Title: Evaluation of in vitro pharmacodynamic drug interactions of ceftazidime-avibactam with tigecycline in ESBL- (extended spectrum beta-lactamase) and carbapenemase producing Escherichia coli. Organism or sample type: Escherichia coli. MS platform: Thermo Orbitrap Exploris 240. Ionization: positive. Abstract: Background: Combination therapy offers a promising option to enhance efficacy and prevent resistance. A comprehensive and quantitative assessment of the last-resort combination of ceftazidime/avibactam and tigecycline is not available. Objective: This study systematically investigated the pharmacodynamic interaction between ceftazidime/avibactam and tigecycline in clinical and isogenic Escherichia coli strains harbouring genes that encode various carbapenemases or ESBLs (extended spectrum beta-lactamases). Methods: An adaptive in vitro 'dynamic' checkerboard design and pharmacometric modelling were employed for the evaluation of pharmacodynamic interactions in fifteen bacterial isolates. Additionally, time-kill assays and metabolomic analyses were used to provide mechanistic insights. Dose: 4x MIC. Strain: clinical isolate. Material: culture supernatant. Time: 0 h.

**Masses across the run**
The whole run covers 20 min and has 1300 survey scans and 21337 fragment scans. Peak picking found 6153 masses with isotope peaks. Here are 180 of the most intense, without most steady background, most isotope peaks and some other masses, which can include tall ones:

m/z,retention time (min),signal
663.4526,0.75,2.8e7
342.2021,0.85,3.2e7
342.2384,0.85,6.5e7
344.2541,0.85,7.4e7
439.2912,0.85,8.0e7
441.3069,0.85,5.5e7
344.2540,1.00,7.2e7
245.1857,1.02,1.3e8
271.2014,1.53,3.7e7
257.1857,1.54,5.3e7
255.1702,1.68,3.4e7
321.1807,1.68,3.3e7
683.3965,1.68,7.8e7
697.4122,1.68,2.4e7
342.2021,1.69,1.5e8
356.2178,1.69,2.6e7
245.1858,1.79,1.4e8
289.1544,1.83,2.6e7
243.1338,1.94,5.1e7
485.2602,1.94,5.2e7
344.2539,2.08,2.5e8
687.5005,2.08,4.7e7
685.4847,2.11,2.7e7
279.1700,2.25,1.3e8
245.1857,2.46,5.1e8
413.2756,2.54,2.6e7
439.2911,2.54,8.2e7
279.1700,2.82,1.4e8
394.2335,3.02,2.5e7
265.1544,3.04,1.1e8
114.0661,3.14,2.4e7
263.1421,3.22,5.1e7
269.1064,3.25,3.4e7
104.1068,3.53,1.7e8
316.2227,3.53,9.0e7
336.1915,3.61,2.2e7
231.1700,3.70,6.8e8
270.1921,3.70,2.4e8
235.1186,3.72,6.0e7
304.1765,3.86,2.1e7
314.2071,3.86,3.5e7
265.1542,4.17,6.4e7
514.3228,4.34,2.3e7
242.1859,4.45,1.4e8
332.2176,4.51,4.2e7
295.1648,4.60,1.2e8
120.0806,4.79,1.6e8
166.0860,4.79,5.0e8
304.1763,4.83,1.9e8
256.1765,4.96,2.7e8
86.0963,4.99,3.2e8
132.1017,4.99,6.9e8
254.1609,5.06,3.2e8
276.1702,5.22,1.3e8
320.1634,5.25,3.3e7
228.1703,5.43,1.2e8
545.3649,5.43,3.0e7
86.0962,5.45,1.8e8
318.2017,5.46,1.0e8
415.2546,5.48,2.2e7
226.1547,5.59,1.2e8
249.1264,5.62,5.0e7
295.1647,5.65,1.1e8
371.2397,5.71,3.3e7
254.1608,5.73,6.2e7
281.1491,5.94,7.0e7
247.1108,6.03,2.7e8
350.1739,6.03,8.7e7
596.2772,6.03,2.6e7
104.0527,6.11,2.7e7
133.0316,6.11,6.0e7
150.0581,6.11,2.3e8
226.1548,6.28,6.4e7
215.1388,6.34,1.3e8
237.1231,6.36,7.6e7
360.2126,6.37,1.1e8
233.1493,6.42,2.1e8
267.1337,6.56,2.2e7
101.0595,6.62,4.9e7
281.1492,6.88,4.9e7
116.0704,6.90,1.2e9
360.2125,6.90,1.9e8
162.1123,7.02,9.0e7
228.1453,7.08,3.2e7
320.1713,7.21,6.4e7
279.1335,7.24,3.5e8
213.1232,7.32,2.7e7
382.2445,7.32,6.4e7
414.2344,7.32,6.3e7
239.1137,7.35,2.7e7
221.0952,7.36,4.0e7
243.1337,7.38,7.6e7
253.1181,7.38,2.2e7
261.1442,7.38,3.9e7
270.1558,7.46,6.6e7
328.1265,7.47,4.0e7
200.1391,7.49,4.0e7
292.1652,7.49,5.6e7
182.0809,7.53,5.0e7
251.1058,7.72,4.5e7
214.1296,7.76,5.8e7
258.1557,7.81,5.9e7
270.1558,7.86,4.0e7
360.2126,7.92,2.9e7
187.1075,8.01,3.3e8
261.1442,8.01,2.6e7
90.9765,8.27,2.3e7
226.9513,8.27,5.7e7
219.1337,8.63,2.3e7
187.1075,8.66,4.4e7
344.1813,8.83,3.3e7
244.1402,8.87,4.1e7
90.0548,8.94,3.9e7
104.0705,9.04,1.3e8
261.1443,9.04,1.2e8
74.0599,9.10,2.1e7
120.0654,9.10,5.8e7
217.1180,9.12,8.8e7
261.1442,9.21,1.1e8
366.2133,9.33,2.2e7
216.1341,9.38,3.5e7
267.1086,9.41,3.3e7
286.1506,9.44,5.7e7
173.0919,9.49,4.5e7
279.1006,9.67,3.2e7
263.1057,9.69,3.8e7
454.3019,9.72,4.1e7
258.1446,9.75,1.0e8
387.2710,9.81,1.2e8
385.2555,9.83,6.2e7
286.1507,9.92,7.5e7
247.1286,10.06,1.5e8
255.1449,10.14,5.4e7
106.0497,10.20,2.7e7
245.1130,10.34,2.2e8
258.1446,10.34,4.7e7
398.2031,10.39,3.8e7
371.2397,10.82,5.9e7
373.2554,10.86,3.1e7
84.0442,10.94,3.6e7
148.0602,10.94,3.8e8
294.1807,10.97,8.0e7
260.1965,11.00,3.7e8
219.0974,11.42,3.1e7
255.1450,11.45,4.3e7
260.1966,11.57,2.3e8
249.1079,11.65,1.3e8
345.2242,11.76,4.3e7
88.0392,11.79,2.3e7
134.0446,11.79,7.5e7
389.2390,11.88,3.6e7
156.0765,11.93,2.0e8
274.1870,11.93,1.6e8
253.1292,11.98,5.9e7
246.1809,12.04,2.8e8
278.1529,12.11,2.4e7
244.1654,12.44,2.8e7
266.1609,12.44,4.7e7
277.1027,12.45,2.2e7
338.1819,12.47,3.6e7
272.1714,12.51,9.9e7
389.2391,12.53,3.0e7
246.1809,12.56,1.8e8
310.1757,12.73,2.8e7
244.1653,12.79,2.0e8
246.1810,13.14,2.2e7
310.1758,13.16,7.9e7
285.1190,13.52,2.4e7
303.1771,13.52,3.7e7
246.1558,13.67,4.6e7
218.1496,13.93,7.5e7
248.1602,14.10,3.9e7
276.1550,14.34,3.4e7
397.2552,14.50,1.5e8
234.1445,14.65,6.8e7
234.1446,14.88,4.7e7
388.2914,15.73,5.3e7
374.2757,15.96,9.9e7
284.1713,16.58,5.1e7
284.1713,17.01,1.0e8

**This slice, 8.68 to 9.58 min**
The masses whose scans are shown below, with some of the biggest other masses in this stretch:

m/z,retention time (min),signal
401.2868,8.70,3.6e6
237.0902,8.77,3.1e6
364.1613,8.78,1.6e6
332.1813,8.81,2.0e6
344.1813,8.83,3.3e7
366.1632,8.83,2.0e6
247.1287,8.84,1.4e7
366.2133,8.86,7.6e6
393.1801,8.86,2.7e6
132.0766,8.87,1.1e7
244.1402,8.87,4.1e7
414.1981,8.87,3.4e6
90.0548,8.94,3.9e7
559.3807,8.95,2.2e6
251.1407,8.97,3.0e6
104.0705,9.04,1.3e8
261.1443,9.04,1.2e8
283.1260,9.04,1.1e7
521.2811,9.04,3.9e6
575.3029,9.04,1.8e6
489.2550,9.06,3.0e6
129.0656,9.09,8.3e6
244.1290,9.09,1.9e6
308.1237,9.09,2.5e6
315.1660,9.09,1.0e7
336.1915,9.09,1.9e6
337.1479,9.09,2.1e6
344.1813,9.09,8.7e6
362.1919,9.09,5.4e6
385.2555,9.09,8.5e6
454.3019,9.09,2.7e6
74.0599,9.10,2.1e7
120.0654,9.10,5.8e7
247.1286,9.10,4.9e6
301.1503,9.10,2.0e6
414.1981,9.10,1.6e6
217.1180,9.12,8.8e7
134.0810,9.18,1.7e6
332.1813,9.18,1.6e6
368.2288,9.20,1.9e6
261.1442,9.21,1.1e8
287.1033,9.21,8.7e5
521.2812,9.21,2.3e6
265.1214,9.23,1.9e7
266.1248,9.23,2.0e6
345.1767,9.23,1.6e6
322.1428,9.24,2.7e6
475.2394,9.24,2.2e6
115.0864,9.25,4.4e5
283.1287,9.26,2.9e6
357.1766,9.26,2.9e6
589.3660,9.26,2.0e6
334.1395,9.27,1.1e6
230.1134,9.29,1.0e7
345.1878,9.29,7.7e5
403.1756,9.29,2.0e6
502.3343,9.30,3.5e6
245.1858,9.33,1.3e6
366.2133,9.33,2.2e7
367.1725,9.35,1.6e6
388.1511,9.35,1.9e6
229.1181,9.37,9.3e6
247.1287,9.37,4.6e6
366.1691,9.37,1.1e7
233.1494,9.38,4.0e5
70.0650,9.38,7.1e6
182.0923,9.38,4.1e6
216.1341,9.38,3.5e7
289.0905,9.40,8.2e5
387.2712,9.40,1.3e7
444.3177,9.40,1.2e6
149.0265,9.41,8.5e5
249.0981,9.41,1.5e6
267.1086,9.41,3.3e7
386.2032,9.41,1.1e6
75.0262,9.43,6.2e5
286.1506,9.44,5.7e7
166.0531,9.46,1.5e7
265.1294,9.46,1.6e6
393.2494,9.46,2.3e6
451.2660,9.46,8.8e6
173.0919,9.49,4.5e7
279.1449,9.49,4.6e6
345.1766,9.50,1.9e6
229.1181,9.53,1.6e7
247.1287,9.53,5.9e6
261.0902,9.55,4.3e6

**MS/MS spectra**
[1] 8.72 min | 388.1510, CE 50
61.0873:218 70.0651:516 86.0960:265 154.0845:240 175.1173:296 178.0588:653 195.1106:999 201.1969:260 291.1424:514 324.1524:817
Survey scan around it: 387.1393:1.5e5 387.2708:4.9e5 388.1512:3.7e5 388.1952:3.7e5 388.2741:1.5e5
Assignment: By mass alone: 86.0960 C5H12N+, 70.0651 C4H8N+. Possible markers: 86.0960 (leucine or isoleucine immonium), 70.0651 (proline immonium). No formula scored well. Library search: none. The spectrum may be mixed.

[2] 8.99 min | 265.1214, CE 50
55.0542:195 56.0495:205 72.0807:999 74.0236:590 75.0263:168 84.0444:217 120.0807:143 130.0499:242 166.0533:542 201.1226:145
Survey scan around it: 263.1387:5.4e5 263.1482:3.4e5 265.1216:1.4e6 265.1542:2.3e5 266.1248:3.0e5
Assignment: Tentatively CC(C)C(N)C(=O)NC(CC[S+](C)[O-])C(=O)O or a related isomer (C10H20N2O4S, [M+H]+).
Fragment ions:
- 201.1226: C9H17N2O3+
- 166.0533: C5H12NO3S+
- 130.0499: C5H8NO3+
- 120.0807: C8H10N+
- 84.0444: C4H6NO+
- 74.0236: C2H4NO2+
- 72.0807: C4H10N+
- 56.0495: C3H6N+
- 55.0542: C4H7+

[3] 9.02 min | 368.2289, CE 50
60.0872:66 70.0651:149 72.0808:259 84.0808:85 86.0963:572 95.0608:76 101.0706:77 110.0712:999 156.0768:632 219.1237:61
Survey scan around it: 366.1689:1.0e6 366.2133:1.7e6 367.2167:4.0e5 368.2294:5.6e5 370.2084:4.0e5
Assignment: Likely formula C17H29N5O4 ([M+H]+, ion C17H30N5O4+). Class: Polypeptides.
Fragment ions:
- 219.1237: C11H15N4O+
- 156.0768: C6H10N3O2+
- 110.0712: C5H8N3+
- 101.0706: C4H9N2O+
- 95.0608: C5H7N2+
- 86.0963: C5H12N+
- 84.0808: C5H10N+
- 72.0808: C4H10N+
- 70.0651: C4H8N+

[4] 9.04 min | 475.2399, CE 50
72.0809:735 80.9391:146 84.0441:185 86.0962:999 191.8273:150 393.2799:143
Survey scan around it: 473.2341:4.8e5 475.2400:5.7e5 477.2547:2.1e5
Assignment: Likely formula C20H34N4O9 ([M+H]+, ion C20H35N4O9+). A better scan would help confirm this.
Fragment ions:
- 86.0962: C5H12N+
- 84.0441: C4H6NO+
- 72.0809: C4H10N+

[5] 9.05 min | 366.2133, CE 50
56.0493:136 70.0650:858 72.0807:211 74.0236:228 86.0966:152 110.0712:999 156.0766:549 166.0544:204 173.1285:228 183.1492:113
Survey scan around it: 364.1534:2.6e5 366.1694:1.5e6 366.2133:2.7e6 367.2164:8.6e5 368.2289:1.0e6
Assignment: Tentatively CCC(C)C(NC(=O)C1CCCN1)C(=O)NC(Cc1cnc[nH]1)C(=O)O or a related isomer (C17H27N5O4, [M+H]+).
Candidates for C17H27N5O4 [M+H]+, with the chance of each:
- 18% CCC(C)C(NC(=O)C1CCCN1)C(=O)NC(Cc1cnc[nH]1)C(=O)O
- 8% CC(C)CC(NC(=O)C1CCCN1)C(=O)NC(Cc1cnc[nH]1)C(=O)O
- 74% other
Fragment ions:
- 183.1492: C10H19N2O+
- 173.1285: C8H17N2O2+
- 156.0766: C6H10N3O2+
- 110.0712: C5H8N3+
- 86.0966: C5H12N+
- 74.0236: C2H4NO2+
- 72.0807: C4H10N+
- 70.0650: C4H8N+
- 56.0493: C3H6N+

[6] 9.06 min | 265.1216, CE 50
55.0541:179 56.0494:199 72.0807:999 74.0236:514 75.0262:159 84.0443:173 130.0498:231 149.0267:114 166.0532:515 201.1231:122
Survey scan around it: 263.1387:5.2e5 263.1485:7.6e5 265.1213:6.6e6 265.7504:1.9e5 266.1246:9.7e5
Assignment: Tentatively CC(C)C(N)C(=O)NC(CC[S+](C)[O-])C(=O)O or a related isomer (C10H20N2O4S, [M+H]+). Class: Carboxylic acids and derivatives.
Fragment ions:
- 201.1231: C9H17N2O3+
- 166.0532: C5H12NO3S+
- 149.0267: C5H9O3S+
- 130.0498: C5H8NO3+
- 84.0443: C4H6NO+
- 74.0236: C2H4NO2+
- 72.0807: C4H10N+
- 56.0494: C3H6N+
- 55.0541: C4H7+

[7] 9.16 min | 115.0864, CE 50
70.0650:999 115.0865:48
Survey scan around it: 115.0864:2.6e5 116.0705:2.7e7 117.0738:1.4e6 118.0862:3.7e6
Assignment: Ion formula C5H11N2O+; adduct and structure open.
Fragment ions:
- 115.0865: precursor
- 70.0650: C4H8N+

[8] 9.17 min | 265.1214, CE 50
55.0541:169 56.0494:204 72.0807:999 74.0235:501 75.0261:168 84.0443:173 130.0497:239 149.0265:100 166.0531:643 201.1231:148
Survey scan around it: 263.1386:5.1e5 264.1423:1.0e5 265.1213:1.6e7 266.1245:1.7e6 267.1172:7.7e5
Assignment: Tentatively CC(C)C(N)C(=O)NC(CC[S+](C)[O-])C(=O)O or a related isomer (C10H20N2O4S, [M+H]+).
Fragment ions:
- 201.1231: C9H17N2O3+
- 166.0531: C5H12NO3S+
- 149.0265: C5H9O3S+
- 130.0497: C5H8NO3+
- 84.0443: C4H6NO+
- 74.0235: C2H4NO2+
- 72.0807: C4H10N+
- 56.0494: C3H6N+
- 55.0541: C4H7+

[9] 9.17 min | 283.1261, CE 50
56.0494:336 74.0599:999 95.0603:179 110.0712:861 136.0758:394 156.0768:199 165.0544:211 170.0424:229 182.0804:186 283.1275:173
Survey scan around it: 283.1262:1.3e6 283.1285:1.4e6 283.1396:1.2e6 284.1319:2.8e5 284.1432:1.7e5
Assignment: Likely Leu-Glu, CC(C)CC(N)C(=O)NC(CCC(=O)O)C(=O)O or a close isomer (C11H20N2O5, [M+Na]+). Class: Carboxylic acids and derivatives. Another ion of the same compound would help confirm this. The spectrum may be mixed.
Fragment ions:
- 283.1275: precursor
- 182.0804: C9H12NO3+
- 170.0424: C5H9NNaO4+
- 165.0544: C9H9O3+
- 136.0758: C8H10NO+
- 95.0603: C5H7N2+
- 74.0599: C3H8NO+
- 56.0494: C3H6N+

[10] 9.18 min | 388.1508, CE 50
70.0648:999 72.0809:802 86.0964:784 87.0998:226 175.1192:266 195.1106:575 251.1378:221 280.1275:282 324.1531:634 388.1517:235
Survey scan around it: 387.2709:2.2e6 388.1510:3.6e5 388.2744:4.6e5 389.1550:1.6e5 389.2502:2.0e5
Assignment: By mass alone: 86.0964 C5H12N+, 72.0809 C4H10N+, 70.0648 C4H8N+. Possible markers: 86.0964 (leucine or isoleucine immonium), 70.0648 (proline immonium). No formula scored well. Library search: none. The spectrum may be mixed.

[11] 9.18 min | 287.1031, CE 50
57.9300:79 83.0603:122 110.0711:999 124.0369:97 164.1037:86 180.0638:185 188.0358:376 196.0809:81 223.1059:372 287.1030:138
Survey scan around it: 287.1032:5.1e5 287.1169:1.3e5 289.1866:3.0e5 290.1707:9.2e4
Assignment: Elutes with scan 2, and together they fit one molecule, C10H20N2O4S, as [M+H]+ there and [M+Na]+ here. So this ion is probably C10H20N2NaO4S+.
Candidates for C10H20N2O4S [M+Na]+, with the chance of each:
- 22% CC(C)C(N)C(=O)NC(CC[S+](C)[O-])C(=O)O
- 5% CC(C)C(NC(=O)C(N)CCS(C)=O)C(=O)O (in silico)
- 73% other
Fragment ions:
- 287.1030: precursor
- 223.1059: C9H16N2NaO3+
- 188.0358: C5H11NNaO3S+
- 180.0638: C7H11NNaO3+
- 164.1037: C8H15NNaO+
- 124.0369: C4H7NNaO2+
- 83.0603: C4H7N2+

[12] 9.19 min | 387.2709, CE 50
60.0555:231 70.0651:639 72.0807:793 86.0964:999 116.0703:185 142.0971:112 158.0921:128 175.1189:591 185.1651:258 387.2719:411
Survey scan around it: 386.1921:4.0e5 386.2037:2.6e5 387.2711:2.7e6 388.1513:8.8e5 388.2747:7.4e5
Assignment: Tentatively VIR, CCC(C)C(NC(=O)C(N)C(C)C)C(=O)NC(CCCN=C(N)N)C(=O)O or a related isomer (C17H34N6O4, [M+H]+).
Candidates for C17H34N6O4 [M+H]+, with the chance of each:
- 18% VIR, CCC(C)C(NC(=O)C(N)C(C)C)C(=O)NC(CCCN=C(N)N)C(=O)O
- 10% valylleucylarginine, CC(C)CC(NC(=O)C(N)C(C)C)C(=O)NC(CCCN=C(N)N)C(=O)O
- 72% other
Fragment ions:
- 387.2719: precursor
- 185.1651: C10H21N2O+
- 175.1189: C6H15N4O2+
- 158.0921: C6H12N3O2+
- 142.0971: C6H12N3O+
- 116.0703: C5H10NO2+
- 86.0964: C5H12N+
- 72.0807: C4H10N+
- 70.0651: C4H8N+

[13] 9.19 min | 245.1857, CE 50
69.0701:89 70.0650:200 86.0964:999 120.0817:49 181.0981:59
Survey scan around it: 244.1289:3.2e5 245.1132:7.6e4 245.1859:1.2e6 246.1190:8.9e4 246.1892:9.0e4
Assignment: Tentatively H-Leu-Ile-OH, CCC(C)C(NC(=O)C(N)CC(C)C)C(=O)O or a related isomer (C12H24N2O3, [M+H]+).
Fragment ions:
- 86.0964: C5H12N+
- 70.0650: C4H8N+
- 69.0701: C5H9+

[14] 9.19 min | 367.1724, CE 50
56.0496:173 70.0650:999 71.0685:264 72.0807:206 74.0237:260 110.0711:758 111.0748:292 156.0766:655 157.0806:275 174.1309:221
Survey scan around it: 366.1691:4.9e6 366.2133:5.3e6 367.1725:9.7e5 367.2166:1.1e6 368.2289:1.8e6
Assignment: Likely formula C14H27N3O6S ([M+H]+, ion C14H28N3O6S+). Class: Polypeptides. The selected precursor is its M+1 isotope peak. The spectrum may be mixed.

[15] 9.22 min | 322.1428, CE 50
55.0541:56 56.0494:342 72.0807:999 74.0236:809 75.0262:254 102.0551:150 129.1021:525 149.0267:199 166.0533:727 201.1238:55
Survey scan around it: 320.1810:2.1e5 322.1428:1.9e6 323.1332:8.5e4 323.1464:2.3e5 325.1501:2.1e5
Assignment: Likely formula C12H23N3O5S ([M+H]+, ion C12H24N3O5S+). Class: Polypeptides.
Candidates for C12H23N3O5S [M+H]+, with the chance of each:
- 11% CC(C)C(NC(=O)CN)C(=O)NC(CCS(C)=O)C(=O)O (in silico)
- 3% CC(C)C(N)C(=O)NCC(=O)NC(CCS(C)=O)C(=O)O (in silico)
- 86% other
Fragment ions:
- 201.1238: C9H17N2O3+
- 166.0533: C5H12NO3S+
- 149.0267: C5H9O3S+
- 129.1021: C6H13N2O+
- 102.0551: C4H8NO2+
- 74.0236: C2H4NO2+
- 72.0807: C4H10N+
- 56.0494: C3H6N+
- 55.0541: C4H7+

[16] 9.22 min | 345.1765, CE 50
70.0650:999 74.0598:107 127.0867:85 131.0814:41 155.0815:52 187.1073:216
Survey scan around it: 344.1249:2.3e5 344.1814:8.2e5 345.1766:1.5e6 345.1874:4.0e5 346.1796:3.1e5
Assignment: Likely formula C14H24N4O6 ([M+H]+, ion C14H25N4O6+). Class: Polypeptides.
Candidates for C14H24N4O6 [M+H]+, with the chance of each:
- 18% CC(NC(=O)C1CCCN1C(=O)CNC(=O)C(N)C(C)O)C(=O)O (in silico)
- 82% other
Fragment ions:
- 187.1073: C8H15N2O3+
- 155.0815: C7H11N2O2+
- 131.0814: C5H11N2O2+
- 127.0867: C6H11N2O+
- 74.0598: C3H8NO+
- 70.0650: C4H8N+

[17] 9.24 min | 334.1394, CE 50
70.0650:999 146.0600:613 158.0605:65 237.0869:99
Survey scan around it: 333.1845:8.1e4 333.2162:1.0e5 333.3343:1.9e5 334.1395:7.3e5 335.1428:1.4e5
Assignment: Likely formula C16H19N3O5 ([M+H]+, ion C16H20N3O5+).
Candidates for C16H19N3O5 [M+H]+, with the chance of each:
- 16% O=C(O)C(CC1(O)C(=O)Nc2ccccc21)NC(=O)C1CCCN1 (in silico)
- 84% other
Fragment ions:
- 237.0869: C11H13N2O4+
- 158.0605: C10H8NO+
- 146.0600: C9H8NO+
- 70.0650: C4H8N+

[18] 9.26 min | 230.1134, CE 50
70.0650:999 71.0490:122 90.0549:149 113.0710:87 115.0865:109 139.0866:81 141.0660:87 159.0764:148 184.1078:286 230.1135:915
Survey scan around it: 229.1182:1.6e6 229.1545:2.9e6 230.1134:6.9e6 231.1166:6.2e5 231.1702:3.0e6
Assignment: Ion formula C9H16N3O4+; adduct and structure open. Class: Carboxylic acids and derivatives.
Fragment ions:
- 230.1135: precursor
- 184.1078: C8H14N3O2+
- 159.0764: C6H11N2O3+
- 141.0660: C6H9N2O2+
- 139.0866: C7H11N2O+
- 115.0865: C5H11N2O+
- 113.0710: C5H9N2O+
- 90.0549: C3H8NO2+
- 71.0490: C4H7O+
- 70.0650: C4H8N+

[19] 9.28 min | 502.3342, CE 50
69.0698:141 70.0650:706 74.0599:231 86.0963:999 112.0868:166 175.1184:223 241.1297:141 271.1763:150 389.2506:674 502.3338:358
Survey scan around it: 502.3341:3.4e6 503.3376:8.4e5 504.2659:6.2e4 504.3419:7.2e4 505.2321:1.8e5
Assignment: Likely formula C22H43N7O6 ([M+H]+, ion C22H44N7O6+).
Fragment ions:
- 502.3338: precursor
- 389.2506: C16H33N6O5+
- 271.1763: C12H23N4O3+
- 241.1297: C10H17N4O3+
- 175.1184: C6H15N4O2+
- 112.0868: C5H10N3+
- 86.0963: C5H12N+
- 74.0599: C3H8NO+
- 70.0650: C4H8N+
- 69.0698: C5H9+

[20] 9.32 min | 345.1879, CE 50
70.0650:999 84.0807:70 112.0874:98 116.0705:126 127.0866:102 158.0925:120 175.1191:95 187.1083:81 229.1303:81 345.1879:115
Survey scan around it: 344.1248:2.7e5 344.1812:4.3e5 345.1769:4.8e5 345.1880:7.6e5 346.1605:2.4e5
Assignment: Likely formula C13H24N6O5 ([M+H]+, ion C13H25N6O5+).
Fragment ions:
- 345.1879: precursor
- 187.1083: C8H15N2O3+
- 175.1191: C6H15N4O2+
- 158.0925: C6H12N3O2+
- 127.0866: C6H11N2O+
- 116.0705: C5H10NO2+
- 112.0874: C5H10N3+
- 84.0807: C5H10N+
- 70.0650: C4H8N+

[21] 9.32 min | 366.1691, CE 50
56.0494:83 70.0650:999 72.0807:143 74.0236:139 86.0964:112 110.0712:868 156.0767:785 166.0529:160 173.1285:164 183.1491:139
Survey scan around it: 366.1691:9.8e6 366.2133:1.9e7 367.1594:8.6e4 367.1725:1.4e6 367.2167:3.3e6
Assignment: Likely formula C14H27N3O6S ([M+H]+, ion C14H28N3O6S+). Class: Polypeptides.
Candidates for C14H27N3O6S [M+H]+, with the chance of each:
- 18% CC(C)C(NC(=O)C(N)C(C)O)C(=O)NC(CCS(C)=O)C(=O)O (in silico)
- 82% other
Fragment ions:
- 183.1491: C10H19N2O+
- 173.1285: C8H17N2O2+
- 166.0529: C5H12NO3S+
- 156.0767: C6H10N3O2+
- 110.0712: C5H8N3+
- 86.0964: C5H12N+
- 74.0236: C2H4NO2+
- 72.0807: C4H10N+
- 70.0650: C4H8N+
- 56.0494: C3H6N+

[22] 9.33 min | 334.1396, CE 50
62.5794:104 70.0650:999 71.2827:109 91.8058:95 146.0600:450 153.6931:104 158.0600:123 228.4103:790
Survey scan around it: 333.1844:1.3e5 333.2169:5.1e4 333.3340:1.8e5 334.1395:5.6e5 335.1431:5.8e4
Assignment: Likely formula C16H19N3O5 ([M+H]+, ion C16H20N3O5+).
Candidates for C16H19N3O5 [M+H]+, with the chance of each:
- 16% O=C(O)C(CC1(O)C(=O)Nc2ccccc21)NC(=O)C1CCCN1 (in silico)
- 84% other
Fragment ions:
- 158.0600: C10H8NO+
- 146.0600: C9H8NO+
- 70.0650: C4H8N+

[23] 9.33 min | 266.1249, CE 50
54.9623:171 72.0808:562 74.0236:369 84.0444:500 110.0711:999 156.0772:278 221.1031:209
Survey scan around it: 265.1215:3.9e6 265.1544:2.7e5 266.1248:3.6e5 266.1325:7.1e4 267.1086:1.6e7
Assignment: Ion formula C11H16N5O3+; adduct and structure open. Another ion of the same compound would help confirm this.
Fragment ions:
- 221.1031: C10H13N4O2+
- 156.0772: C6H10N3O2+
- 110.0711: C5H8N3+
- 84.0444: C4H6NO+
- 74.0236: C2H4NO2+
- 72.0808: C4H10N+

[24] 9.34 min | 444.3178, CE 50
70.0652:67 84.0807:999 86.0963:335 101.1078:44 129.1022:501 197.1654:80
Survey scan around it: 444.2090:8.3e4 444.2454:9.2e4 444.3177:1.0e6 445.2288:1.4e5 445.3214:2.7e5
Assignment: Likely formula C21H41N5O5 ([M+H]+, ion C21H42N5O5+).
Fragment ions:
- 197.1654: C11H21N2O+
- 129.1022: C6H13N2O+
- 101.1078: C5H13N2+
- 86.0963: C5H12N+
- 84.0807: C5H10N+
- 70.0652: C4H8N+

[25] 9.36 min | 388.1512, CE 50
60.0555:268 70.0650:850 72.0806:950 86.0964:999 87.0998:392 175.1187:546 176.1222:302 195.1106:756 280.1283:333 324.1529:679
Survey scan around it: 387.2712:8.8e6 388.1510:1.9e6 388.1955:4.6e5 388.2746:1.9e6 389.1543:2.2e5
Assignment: Comes out with scan 21, and together they fit one molecule, C14H27N3O6S, as [M+H]+ there and [M+Na]+ here. The ion is then C14H27N3NaO6S+.
Fragment ions:
- 324.1529: C13H23N3NaO5+
- 280.1283: C13H18N3O4+
- 195.1106: C8H16N2NaO2+
- 176.1222: C7H18N3S+
- 86.0964: C5H12N+
- 72.0806: C4H10N+
- 70.0650: C4H8N+

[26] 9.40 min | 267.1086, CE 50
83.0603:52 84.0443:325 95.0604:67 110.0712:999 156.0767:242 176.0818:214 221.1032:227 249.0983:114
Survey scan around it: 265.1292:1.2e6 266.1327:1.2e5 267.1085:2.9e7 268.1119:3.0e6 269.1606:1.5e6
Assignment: Tentatively O=C1CCC(C(=O)NC(Cc2cnc[nH]2)C(=O)O)N1 or a related isomer (C11H14N4O4, [M+H]+).
Candidates for C11H14N4O4 [M+H]+, with the chance of each:
- 37% O=C1CCC(C(=O)NC(Cc2cnc[nH]2)C(=O)O)N1
- 63% other
Fragment ions:
- 249.0983: C11H13N4O3+
- 221.1032: C10H13N4O2+
- 176.0818: C9H10N3O+
- 156.0767: C6H10N3O2+
- 110.0712: C5H8N3+
- 95.0604: C5H7N2+
- 84.0443: C4H6NO+
- 83.0603: C4H7N2+

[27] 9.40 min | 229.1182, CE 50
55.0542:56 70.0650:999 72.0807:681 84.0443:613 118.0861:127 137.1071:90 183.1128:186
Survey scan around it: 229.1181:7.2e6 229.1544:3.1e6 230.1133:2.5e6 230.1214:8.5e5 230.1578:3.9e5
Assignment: Tentative: Pyroglutamylvaline (C10H16N2O4, [M+H]+), CC(C)C(NC(=O)C1CCC(=O)N1)C(=O)O, or a close isomer.
Fragment ions:
- 183.1128: C9H15N2O2+
- 118.0861: C5H12NO2+
- 84.0443: C4H6NO+
- 72.0807: C4H10N+
- 70.0650: C4H8N+
- 55.0542: C4H7+

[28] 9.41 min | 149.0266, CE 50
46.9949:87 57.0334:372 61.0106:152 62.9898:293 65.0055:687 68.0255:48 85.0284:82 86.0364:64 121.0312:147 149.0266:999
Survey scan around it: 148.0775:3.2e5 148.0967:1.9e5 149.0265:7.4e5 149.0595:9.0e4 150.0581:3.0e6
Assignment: Ion formula C5H9O3S+; adduct and structure open.
Fragment ions:
- 149.0266: precursor
- 121.0312: C4H9O2S+
- 85.0284: C4H5O2+
- 65.0055: CH5OS+
- 62.9898: CH3OS+
- 61.0106: C2H5S+
- 57.0334: C3H5O+
- 46.9949: CH3S+

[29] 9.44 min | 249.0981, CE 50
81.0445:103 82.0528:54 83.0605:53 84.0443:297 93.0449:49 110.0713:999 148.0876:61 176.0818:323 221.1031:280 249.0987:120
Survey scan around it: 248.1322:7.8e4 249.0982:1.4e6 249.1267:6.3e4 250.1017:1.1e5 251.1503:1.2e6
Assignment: Comes out with scan 26, and the two masses fit one molecule, C11H14N4O4, as [M+H]+ there and [M+H-H2O]+ here. The ion is then C11H13N4O3+.
Fragment ions:
- 249.0987: precursor
- 221.1031: C10H13N4O2+
- 176.0818: C9H10N3O+
- 148.0876: C8H10N3+
- 110.0713: C5H8N3+
- 93.0449: C5H5N2+
- 84.0443: C4H6NO+
- 83.0605: C4H7N2+
- 81.0445: C4H5N2+

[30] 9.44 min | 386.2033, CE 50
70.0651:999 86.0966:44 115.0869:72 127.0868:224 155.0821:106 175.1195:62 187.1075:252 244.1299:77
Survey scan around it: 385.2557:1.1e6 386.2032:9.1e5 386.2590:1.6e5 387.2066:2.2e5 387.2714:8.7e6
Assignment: Likely formula C16H27N5O6 ([M+H]+, ion C16H28N5O6+).
Candidates for C16H27N5O6 [M+H]+, with the chance of each:
- 17% CC(N)C(=O)NC(C)C(=O)NCC(=O)N1CCCC1C(=O)NC(C)C(=O)O (in silico)
- 83% other
Fragment ions:
- 244.1299: C10H18N3O4+
- 187.1075: C8H15N2O3+
- 175.1195: C6H15N4O2+
- 155.0821: C7H11N2O2+
- 127.0868: C6H11N2O+
- 115.0869: C5H11N2O+
- 86.0966: C5H12N+
- 70.0651: C4H8N+

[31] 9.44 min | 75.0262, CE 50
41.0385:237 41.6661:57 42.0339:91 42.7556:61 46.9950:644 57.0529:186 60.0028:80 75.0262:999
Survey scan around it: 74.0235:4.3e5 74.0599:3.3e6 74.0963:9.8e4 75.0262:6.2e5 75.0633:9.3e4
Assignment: Ion formula probably C3H7S+. Possibly formed in the source.
Fragment ions:
- 75.0262: precursor
- 46.9950: CH3S+
- 41.0385: C3H5+

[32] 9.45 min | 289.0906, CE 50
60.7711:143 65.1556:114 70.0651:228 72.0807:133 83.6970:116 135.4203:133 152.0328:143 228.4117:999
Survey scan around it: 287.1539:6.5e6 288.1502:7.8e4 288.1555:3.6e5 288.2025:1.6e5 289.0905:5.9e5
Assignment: Comes out with scan 26, and together they fit one molecule, C11H14N4O4, as [M+H]+ there and [M+Na]+ here. So this ion is probably C11H14N4NaO4+.

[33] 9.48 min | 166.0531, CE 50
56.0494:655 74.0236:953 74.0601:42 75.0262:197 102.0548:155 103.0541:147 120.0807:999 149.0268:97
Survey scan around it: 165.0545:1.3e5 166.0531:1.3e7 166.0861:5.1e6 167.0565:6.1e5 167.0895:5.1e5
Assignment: [M+H]+ of C5H11NO3S, probably Methionine sulfoxide, C[S+]([O-])CCC(N)C(=O)O.
Candidates for C5H11NO3S [M+H]+, with the chance of each:
- 87% Methionine sulfoxide, C[S+]([O-])CCC(N)C(=O)O
- 13% other
Fragment ions:
- 149.0268: C5H9O3S+
- 102.0548: C4H8NO2+ from *CCC(N)C(=O)O
- 74.0601: C3H8NO+
- 74.0236: C2H4NO2+
- 56.0494: C3H6N+

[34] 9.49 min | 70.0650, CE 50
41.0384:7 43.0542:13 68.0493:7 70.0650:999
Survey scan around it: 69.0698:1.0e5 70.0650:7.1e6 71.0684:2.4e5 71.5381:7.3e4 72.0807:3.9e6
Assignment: Ion formula C4H8N+; adduct and structure open.
Fragment ions:
- 70.0650: precursor
- 43.0542: C3H7+
- 41.0384: C3H5+

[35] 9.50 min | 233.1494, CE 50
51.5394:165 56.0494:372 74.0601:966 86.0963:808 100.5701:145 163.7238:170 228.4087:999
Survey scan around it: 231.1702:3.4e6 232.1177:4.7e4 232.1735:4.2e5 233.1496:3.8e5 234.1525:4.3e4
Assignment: Likely formula C10H20N2O4 ([M+H]+, ion C10H21N2O4+).
Candidates for C10H20N2O4 [M+H]+, with the chance of each:
- 11% Threonylleucine, CC(C)CC(NC(=O)C(N)C(C)O)C(=O)O
- 5% Thr-Ile, CCC(C)C(NC(=O)C(N)C(C)O)C(=O)O
- 84% other
Fragment ions:
- 86.0963: C5H12N+
- 74.0601: C3H8NO+
- 56.0494: C3H6N+

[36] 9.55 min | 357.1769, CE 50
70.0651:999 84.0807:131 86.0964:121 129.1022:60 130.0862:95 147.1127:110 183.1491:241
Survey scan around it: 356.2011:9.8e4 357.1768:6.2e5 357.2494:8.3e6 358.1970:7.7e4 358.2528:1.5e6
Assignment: Likely formula C15H24N4O6 ([M+H]+, ion C15H25N4O6+).
Candidates for C15H24N4O6 [M+H]+, with the chance of each:
- 18% CC(NC(=O)C1CCCN1C(=O)CNC(=O)C1CC(O)CN1)C(=O)O (in silico)
- 82% other
Fragment ions:
- 183.1491: C10H19N2O+
- 147.1127: C6H15N2O2+
- 130.0862: C6H12NO2+
- 129.1022: C6H13N2O+
- 86.0964: C5H12N+
- 84.0807: C5H10N+
- 70.0651: C4H8N+

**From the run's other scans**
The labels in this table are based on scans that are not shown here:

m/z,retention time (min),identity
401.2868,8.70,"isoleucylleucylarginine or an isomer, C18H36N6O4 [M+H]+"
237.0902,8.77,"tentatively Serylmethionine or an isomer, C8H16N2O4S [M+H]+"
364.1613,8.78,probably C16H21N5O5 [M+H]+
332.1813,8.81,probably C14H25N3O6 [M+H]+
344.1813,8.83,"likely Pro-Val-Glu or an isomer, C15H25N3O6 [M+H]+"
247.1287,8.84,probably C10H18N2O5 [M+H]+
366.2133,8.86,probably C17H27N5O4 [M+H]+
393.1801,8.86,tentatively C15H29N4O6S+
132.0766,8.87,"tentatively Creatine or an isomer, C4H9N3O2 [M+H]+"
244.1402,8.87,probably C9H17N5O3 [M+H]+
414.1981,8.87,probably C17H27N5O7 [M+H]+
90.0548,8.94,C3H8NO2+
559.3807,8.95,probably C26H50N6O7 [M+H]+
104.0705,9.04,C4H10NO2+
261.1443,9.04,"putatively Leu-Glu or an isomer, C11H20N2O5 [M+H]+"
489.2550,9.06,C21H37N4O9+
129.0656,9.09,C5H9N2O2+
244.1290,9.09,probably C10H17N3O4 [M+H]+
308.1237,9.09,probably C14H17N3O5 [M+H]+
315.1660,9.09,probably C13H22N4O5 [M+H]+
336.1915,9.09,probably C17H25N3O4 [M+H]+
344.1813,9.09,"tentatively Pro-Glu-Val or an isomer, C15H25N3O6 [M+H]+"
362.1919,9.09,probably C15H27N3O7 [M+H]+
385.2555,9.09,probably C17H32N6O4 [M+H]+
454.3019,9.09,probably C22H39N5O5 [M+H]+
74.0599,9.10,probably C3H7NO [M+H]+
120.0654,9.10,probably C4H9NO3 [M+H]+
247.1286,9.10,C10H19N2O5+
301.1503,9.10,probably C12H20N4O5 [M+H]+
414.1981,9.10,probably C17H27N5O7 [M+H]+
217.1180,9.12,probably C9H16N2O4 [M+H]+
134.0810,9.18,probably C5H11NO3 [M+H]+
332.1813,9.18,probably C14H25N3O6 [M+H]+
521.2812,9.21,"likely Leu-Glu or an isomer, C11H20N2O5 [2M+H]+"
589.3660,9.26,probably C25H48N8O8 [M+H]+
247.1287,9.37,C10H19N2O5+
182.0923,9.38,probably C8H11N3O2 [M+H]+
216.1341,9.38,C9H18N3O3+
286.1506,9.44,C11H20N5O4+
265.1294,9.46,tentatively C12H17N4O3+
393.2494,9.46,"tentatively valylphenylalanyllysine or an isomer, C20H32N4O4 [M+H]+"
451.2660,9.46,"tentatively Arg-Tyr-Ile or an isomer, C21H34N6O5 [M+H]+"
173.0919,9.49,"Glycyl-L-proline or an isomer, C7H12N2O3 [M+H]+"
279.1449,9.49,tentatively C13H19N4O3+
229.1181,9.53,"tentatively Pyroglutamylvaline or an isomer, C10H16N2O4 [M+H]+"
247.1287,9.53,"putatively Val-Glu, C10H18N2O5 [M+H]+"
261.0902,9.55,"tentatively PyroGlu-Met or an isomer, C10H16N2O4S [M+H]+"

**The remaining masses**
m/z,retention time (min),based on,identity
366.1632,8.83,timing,probably [M+Na]+ of the molecule that gives 344.1813 (likely Pro-Val-Glu or an isomer)
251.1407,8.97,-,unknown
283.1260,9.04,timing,probably [M+Na]+ of the molecule that gives 261.1443 (putatively Leu-Glu or an isomer)
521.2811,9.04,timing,probably [2M+H]+ of the molecule that gives 261.1443 (putatively Leu-Glu or an isomer)
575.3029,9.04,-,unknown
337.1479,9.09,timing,probably [M+Na]+ of the molecule that gives 315.1660 (C13H22N4O5)
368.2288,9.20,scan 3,probably C17H29N5O4 [M+H]+
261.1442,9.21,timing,probably [M+H]+ of the molecule that gives 521.2812 (likely Leu-Glu or an isomer)
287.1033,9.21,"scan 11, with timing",probably [M+Na]+ of the molecule that gives 265.1214 (tentatively CC(C)C(N)C(=O)NC(CC[S+](C)[O-])C(=O)O or an isomer)
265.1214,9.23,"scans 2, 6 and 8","tentatively CC(C)C(N)C(=O)NC(CC[S+](C)[O-])C(=O)O or an isomer, C10H20N2O4S [M+H]+"
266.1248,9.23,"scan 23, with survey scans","probably an isotope peak of 265.1214, and not the ion that its scan alone suggests"
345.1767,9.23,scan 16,probably C14H24N4O6 [M+H]+
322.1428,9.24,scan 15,probably C12H23N3O5S [M+H]+
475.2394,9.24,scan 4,probably C20H34N4O9 [M+H]+
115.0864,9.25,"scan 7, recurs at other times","C5H11N2O+ (perhaps background, or a peak's tail)"
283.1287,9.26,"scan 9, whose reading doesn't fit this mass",unknown
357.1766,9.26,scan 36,probably C15H24N4O6 [M+H]+
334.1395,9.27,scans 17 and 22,probably C16H19N3O5 [M+H]+
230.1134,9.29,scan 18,C9H16N3O4+
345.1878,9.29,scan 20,probably C13H24N6O5 [M+H]+
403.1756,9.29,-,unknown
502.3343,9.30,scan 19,probably C22H43N7O6 [M+H]+
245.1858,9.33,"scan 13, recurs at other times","tentatively H-Leu-Ile-OH or an isomer, C12H24N2O3 [M+H]+ (perhaps background, or a peak's tail)"
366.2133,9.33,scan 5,"tentatively CCC(C)C(NC(=O)C1CCCN1)C(=O)NC(Cc1cnc[nH]1)C(=O)O or an isomer, C17H27N5O4 [M+H]+"
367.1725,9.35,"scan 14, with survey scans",probably an isotope peak of 366.1691
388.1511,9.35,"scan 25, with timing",probably [M+Na]+ of the molecule that gives 366.1691 (C14H27N3O6S)
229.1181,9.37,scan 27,"tentatively Pyroglutamylvaline or an isomer, C10H16N2O4 [M+H]+"
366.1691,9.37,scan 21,probably C14H27N3O6S [M+H]+
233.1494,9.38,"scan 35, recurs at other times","probably C10H20N2O4 [M+H]+ (perhaps background, or a peak's tail)"
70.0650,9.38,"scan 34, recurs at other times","C4H8N+ (perhaps background, or a peak's tail)"
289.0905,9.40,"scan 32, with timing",probably [M+Na]+ of the molecule that gives 267.1086 (tentatively O=C1CCC(C(=O)NC(Cc2cnc[nH]2)C(=O)O)N1 or an isomer)
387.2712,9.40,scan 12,"tentatively VIR or an isomer, C17H34N6O4 [M+H]+"
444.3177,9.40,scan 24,probably C21H41N5O5 [M+H]+
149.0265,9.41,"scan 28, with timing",probably [M+H-NH3]+ of the molecule that gives 166.0531 (likely Methionine sulfoxide)
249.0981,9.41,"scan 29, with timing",probably [M+H-H2O]+ of the molecule that gives 267.1086 (tentatively O=C1CCC(C(=O)NC(Cc2cnc[nH]2)C(=O)O)N1 or an isomer)
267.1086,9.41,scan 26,"tentatively O=C1CCC(C(=O)NC(Cc2cnc[nH]2)C(=O)O)N1 or an isomer, C11H14N4O4 [M+H]+"
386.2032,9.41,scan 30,probably C16H27N5O6 [M+H]+
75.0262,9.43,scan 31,tentatively C3H7S+
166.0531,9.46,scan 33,"likely Methionine sulfoxide, C5H11NO3S [M+H]+"
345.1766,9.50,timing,probably [2M+H]+ of the molecule that gives 173.0919 (Glycyl-L-proline or an isomer)

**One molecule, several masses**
- At 8.83 min, 2 masses probably come from one molecule, likely Pro-Val-Glu or an isomer (C15H25N3O6): 344.1813 [M+H]+ and 366.1632 [M+Na]+.
- At 9.04 min, 3 masses probably come from one molecule, putatively Leu-Glu or an isomer (C11H20N2O5): 261.1443 [M+H]+, 283.1260 [M+Na]+ and 521.2811 [2M+H]+.
- At 9.09 min, 2 masses probably come from one molecule, C13H22N4O5: 315.1660 [M+H]+ and 337.1479 [M+Na]+.
- At 9.21 min, 2 masses probably come from one molecule, likely Leu-Glu or an isomer (C11H20N2O5): 521.2812 [2M+H]+ and 261.1442 [M+H]+.
- At 9.23 min, 2 masses probably come from one molecule, tentatively CC(C)C(N)C(=O)NC(CC[S+](C)[O-])C(=O)O or an isomer (C10H20N2O4S): 265.1214 [M+H]+ and 287.1033 [M+Na]+.
- At 9.37 min, 2 masses probably come from one molecule, C14H27N3O6S: 366.1691 [M+H]+ and 388.1511 [M+Na]+.
- At 9.41 min, 3 masses probably come from one molecule, tentatively O=C1CCC(C(=O)NC(Cc2cnc[nH]2)C(=O)O)N1 or an isomer (C11H14N4O4): 267.1086 [M+H]+, 289.0905 [M+Na]+ and 249.0981 [M+H-H2O]+.
- At 9.46 min, 2 masses probably come from one molecule, likely Methionine sulfoxide (C5H11NO3S): 166.0531 [M+H]+ and 149.0265 [M+H-NH3]+.
- At 9.49 min, 2 masses probably come from one molecule, Glycyl-L-proline or an isomer (C7H12N2O3): 173.0919 [M+H]+ and 345.1766 [2M+H]+.